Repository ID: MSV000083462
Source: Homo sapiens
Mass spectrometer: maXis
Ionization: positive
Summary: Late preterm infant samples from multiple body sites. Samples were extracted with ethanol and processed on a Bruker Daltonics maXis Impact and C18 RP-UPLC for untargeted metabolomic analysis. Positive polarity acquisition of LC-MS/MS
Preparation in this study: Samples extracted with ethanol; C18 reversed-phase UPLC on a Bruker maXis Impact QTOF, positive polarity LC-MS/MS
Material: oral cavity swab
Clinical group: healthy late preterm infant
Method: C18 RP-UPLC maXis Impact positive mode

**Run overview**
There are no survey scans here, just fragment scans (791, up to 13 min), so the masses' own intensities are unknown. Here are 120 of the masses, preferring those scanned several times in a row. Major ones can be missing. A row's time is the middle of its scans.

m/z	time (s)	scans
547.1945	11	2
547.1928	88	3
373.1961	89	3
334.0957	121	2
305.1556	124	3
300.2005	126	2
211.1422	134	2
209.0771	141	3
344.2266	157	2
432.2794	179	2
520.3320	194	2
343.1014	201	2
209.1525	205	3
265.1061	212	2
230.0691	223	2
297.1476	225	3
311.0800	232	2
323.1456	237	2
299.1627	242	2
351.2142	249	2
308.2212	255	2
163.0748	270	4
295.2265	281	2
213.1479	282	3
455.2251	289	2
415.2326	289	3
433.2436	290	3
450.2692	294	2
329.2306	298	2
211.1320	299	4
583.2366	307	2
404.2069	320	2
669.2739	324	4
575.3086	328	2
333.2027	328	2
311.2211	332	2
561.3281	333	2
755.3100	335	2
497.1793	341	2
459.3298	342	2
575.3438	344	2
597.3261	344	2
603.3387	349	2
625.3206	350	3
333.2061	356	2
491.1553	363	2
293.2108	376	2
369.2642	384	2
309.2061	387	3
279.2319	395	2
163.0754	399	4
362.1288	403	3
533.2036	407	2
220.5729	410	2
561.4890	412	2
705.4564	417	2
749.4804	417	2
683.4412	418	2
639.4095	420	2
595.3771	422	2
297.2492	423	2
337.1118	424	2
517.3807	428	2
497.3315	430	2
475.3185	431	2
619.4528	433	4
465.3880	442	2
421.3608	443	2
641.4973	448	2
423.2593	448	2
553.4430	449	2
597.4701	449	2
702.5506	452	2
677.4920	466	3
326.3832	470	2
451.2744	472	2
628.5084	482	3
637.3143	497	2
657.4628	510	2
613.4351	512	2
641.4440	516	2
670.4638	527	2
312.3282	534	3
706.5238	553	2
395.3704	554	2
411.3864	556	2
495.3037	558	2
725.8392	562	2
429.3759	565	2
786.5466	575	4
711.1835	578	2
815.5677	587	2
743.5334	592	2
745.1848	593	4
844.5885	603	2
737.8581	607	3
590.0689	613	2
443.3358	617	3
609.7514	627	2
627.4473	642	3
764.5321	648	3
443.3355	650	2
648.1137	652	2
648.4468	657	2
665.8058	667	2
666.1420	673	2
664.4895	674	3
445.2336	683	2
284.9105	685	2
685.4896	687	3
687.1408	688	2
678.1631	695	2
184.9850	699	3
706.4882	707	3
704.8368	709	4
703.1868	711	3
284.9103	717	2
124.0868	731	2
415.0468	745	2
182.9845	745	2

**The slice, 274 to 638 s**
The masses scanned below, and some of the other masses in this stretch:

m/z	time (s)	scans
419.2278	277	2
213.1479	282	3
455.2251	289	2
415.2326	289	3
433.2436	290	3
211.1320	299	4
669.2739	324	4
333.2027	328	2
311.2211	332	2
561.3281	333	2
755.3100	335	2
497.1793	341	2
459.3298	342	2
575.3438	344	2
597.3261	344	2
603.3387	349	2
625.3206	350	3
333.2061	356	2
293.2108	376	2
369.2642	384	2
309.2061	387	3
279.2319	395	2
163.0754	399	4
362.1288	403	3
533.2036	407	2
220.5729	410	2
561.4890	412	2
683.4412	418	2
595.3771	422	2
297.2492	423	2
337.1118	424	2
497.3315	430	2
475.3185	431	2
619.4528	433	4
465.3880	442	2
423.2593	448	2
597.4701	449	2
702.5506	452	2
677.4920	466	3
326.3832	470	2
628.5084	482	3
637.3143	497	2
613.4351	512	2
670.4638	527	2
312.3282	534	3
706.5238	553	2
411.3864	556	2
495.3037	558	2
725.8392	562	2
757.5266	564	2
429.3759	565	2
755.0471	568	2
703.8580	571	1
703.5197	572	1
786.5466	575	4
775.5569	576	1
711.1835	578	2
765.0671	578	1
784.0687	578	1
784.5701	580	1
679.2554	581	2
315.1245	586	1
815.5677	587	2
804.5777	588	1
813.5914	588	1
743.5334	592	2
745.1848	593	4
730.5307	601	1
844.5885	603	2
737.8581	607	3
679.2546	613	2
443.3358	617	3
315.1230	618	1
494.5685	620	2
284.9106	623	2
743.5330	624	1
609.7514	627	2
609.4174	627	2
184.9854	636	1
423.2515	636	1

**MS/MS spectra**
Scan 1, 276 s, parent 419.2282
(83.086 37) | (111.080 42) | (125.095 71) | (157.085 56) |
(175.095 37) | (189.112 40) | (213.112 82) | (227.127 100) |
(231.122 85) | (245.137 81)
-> Best ion formula, uncertain: C20H35O9+.
Fragment ions: m/z 83.086 C6H11+ | m/z 111.080 C7H11O+ | m/z 125.095 C8H13O+ | m/z 157.085 C8H13O3+ | m/z 175.095 C8H15O4+ | m/z 189.112 C9H17O4+ | m/z 213.112 C11H17O4+ | m/z 227.127 C12H19O4+ | m/z 231.122 C11H19O5+ | m/z 245.137 C12H21O5+

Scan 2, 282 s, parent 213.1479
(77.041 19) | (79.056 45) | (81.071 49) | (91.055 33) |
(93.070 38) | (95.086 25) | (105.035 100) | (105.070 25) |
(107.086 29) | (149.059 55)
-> Ion formula C12H21O3+; adduct and structure open.

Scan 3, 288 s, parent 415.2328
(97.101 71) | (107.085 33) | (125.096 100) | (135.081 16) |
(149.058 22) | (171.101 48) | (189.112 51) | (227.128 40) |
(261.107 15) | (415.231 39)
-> Best ion formula, uncertain: C21H35O8+. Estimated probability 0.67.
Fragment ions: m/z 97.101 C7H13+ | m/z 107.085 C8H11+ | m/z 125.096 C8H13O+ | m/z 135.081 C9H11O+ | m/z 149.058 C9H9O2+ | m/z 171.101 C9H15O3+ | m/z 189.112 C9H17O4+ | m/z 227.128 C12H19O4+ | m/z 415.231 C21H35O8+ precursor

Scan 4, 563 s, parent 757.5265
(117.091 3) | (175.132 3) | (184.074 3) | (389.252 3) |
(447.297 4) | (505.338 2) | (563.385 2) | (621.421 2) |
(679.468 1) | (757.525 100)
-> Best ion formula, uncertain: C42H75N2NaO6P+. Another ion of the same compound would help confirm this. Estimated probability 0.83.
Fragment ions: m/z 117.091 C6H13O2+ | m/z 175.132 C9H19O3+ | m/z 757.525 C42H75N2NaO6P+ precursor

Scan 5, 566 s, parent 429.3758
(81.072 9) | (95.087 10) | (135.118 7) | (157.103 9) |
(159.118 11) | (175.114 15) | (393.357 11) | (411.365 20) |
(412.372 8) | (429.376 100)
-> Losses from the precursor: H2O to 411.365.

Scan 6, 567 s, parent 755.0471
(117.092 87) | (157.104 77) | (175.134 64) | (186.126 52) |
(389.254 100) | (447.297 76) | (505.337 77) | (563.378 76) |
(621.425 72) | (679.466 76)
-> Small ions: 117.092 C6H13O2+.

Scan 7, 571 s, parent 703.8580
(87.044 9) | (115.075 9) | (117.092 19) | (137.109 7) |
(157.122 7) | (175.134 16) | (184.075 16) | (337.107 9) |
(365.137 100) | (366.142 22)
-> Small ions: 117.092 C6H13O2+, 87.044 C4H7O2+.

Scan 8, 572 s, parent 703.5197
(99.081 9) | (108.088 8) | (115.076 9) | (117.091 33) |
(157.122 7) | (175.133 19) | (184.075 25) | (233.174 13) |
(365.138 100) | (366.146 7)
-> Small ions: 117.091 C6H13O2+, 115.076 C6H11O2+, 99.081 C6H11O+.

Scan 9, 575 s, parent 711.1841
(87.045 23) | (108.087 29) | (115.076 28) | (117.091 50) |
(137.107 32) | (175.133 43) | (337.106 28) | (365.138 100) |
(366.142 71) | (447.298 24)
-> Small ions: 137.107 C8H13N2+, 115.076 C6H11O2+, 87.045 C4H7O2+.

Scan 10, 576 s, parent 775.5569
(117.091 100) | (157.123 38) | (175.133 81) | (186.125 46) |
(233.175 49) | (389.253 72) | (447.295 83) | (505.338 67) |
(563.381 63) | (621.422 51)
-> Small ions: 157.123 C9H17O2+, 117.091 C6H13O2+.

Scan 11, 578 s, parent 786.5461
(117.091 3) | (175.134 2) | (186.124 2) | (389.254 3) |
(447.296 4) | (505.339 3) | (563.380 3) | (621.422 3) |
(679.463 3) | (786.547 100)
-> Unassigned.

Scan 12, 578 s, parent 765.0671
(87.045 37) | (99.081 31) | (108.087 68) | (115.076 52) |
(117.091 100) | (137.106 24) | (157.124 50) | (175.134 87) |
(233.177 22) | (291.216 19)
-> Small ions: 137.106 C8H13N2+, 99.081 C6H11O+, 87.045 C4H7O2+.

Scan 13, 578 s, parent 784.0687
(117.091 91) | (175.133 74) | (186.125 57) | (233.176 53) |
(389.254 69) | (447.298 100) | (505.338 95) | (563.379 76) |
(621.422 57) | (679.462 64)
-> No annotation.

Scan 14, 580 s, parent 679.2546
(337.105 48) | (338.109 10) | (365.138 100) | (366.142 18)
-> Candidate ion formulas, none certain: C40H39O10+ 0.14.

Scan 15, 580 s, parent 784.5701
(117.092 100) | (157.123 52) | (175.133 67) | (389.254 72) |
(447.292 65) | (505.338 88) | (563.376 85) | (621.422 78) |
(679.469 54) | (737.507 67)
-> Best ion formula, uncertain: C44H83NO6PS+. A better scan would help confirm this. Estimated probability 0.64.
Fragment ions: m/z 157.123 C9H17O2+ | m/z 175.133 C9H19O3+ | m/z 447.292 C27H43O3S+ | m/z 621.422 C36H62O6P+

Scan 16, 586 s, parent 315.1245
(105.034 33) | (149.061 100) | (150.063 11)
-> Best ion formula, uncertain: C18H19O5+.

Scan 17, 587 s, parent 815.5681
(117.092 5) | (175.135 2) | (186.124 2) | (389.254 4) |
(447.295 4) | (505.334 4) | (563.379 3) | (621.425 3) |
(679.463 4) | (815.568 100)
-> Not annotated.

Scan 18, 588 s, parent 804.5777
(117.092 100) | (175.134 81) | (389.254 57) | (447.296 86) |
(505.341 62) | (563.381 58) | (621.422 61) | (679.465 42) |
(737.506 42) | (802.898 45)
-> Small ions: 117.092 C6H13O2+.

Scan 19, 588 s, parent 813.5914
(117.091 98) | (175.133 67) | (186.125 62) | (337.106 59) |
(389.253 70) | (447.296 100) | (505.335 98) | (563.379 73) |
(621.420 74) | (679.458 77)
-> Small ions: 117.091 C6H13O2+.

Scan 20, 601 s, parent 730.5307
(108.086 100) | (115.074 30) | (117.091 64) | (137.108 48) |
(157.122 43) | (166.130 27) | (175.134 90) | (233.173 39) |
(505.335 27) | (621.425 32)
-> Small ions: 137.108 C8H13N2+.

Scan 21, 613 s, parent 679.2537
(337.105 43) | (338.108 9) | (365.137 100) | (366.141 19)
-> Candidate ion formulas, none certain: C28H43N2O17+ 0.09; C31H44NaO15+ 0.09.

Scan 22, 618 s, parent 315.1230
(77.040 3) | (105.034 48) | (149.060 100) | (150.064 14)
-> [M+H]+ of C18H18O5; probably Diethylene glycol dibenzoate, O=C(OCCOCCOC(=O)c1ccccc1)c1ccccc1 or a near isomer. Estimated probability 0.89.
Fragment ions: m/z 105.034 C7H5O+ | m/z 149.060 C9H9O2+
Ranked candidates for C18H18O5 [M+H]+: Diethylene glycol dibenzoate, O=C(OCCOCCOC(=O)c1ccccc1)c1ccccc1: 0.42 | none of these: 0.58

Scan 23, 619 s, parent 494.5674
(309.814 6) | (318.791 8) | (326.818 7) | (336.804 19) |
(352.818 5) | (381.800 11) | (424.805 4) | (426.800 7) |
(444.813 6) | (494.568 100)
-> Reads as inorganic or metal-containing ion. Estimated probability 0.80.

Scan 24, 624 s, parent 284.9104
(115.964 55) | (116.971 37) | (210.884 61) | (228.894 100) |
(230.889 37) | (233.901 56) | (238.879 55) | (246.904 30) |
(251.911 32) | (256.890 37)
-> Reads as inorganic or metal-containing ion. Estimated probability 0.80.

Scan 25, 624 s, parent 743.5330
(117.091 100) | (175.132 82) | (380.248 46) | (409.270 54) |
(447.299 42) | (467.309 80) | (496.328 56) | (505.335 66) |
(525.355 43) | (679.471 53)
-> Unknown.

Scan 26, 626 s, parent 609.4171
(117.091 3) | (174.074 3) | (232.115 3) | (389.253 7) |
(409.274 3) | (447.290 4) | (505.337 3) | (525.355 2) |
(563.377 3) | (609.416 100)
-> Losses from the precursor: C2H6O to 563.377.

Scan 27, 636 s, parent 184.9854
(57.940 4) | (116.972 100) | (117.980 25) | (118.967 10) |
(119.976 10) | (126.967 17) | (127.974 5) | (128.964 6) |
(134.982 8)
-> Reads as inorganic or metal-containing ion. Estimated probability 0.80.

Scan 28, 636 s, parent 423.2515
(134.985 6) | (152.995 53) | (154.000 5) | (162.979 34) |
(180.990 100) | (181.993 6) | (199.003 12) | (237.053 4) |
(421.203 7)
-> Tentatively dibutyl 2-dibutoxyphosphorylbutanedioate, CCCCOC(=O)CC(C(=O)OCCCC)P(=O)(OCCCC)OCCCC (C20H39O7P, [M+H]+). A better scan would help confirm this. Estimated probability 0.58.
Fragment ions: m/z 134.985 C3H4O4P+ | m/z 152.995 C3H6O5P+ | m/z 162.979 C4H4O5P+ | m/z 180.990 C4H6O6P+ | m/z 237.053 C8H14O6P+
Ranked candidates for C20H39O7P [M+H]+: dibutyl 2-dibutoxyphosphorylbutanedioate, CCCCOC(=O)CC(C(=O)OCCCC)P(=O)(OCCCC)OCCCC: 0.58 | none of these: 0.42

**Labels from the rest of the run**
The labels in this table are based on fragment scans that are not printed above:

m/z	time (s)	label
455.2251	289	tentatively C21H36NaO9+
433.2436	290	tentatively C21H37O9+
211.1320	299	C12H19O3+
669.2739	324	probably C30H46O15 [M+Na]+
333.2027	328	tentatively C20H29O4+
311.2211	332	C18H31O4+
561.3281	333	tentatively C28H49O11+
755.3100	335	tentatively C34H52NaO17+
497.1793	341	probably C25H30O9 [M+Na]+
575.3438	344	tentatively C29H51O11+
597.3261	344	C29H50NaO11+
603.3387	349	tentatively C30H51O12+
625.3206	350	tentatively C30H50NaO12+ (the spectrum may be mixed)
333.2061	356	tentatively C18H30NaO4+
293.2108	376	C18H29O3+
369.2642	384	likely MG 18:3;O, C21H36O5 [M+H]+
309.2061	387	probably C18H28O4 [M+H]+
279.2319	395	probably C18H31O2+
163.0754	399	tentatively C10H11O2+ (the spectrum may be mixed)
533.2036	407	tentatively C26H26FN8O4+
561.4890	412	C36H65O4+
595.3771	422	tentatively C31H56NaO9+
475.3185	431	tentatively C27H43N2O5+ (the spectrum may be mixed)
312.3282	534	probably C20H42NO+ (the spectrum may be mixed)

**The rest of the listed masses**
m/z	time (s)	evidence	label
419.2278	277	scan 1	tentatively C20H35O9+
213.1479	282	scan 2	probably C12H21O3+
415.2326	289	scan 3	tentatively C21H35O8+
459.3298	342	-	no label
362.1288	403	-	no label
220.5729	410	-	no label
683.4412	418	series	likely an ethoxylated polymer, in a series with steps of C2H4O
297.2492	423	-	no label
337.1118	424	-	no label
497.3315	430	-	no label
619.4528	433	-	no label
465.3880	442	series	likely an ethoxylated polymer, in a series with steps of C2H4O
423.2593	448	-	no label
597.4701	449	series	likely an ethoxylated polymer, in a series with steps of C2H4O
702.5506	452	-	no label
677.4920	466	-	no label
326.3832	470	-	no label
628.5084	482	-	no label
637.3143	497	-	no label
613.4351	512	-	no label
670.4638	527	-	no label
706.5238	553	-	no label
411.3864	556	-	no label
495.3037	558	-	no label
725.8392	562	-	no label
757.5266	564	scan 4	tentatively C42H75N2NaO6P+
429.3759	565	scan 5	no label
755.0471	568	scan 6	no label
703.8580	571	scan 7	no label
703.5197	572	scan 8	no label
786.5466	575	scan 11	no label
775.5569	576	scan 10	no label
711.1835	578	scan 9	no label
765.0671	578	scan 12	no label
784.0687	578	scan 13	no label
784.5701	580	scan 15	tentatively C44H83NO6PS+
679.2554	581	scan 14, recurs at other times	no label (perhaps background, or a peak's tail)
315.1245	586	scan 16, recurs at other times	tentatively C18H19O5+ (perhaps background, or a peak's tail)
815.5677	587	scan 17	no label
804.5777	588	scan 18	no label
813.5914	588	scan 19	no label
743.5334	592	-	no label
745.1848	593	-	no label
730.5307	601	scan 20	no label
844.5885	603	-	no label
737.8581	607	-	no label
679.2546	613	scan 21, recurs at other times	no label (perhaps background, or a peak's tail)
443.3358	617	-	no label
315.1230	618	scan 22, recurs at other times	likely Diethylene glycol dibenzoate or an isomer, C18H18O5 [M+H]+, usually a lab contaminant (perhaps background, or a peak's tail)
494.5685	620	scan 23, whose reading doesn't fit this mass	no label
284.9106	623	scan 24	probably an inorganic or metal-containing ion
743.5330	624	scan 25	no label
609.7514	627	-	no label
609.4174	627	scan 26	no label
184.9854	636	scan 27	probably an inorganic or metal-containing ion
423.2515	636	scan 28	tentatively dibutyl 2-dibutoxyphosphorylbutanedioate, C20H39O7P [M+H]+, usually a lab contaminant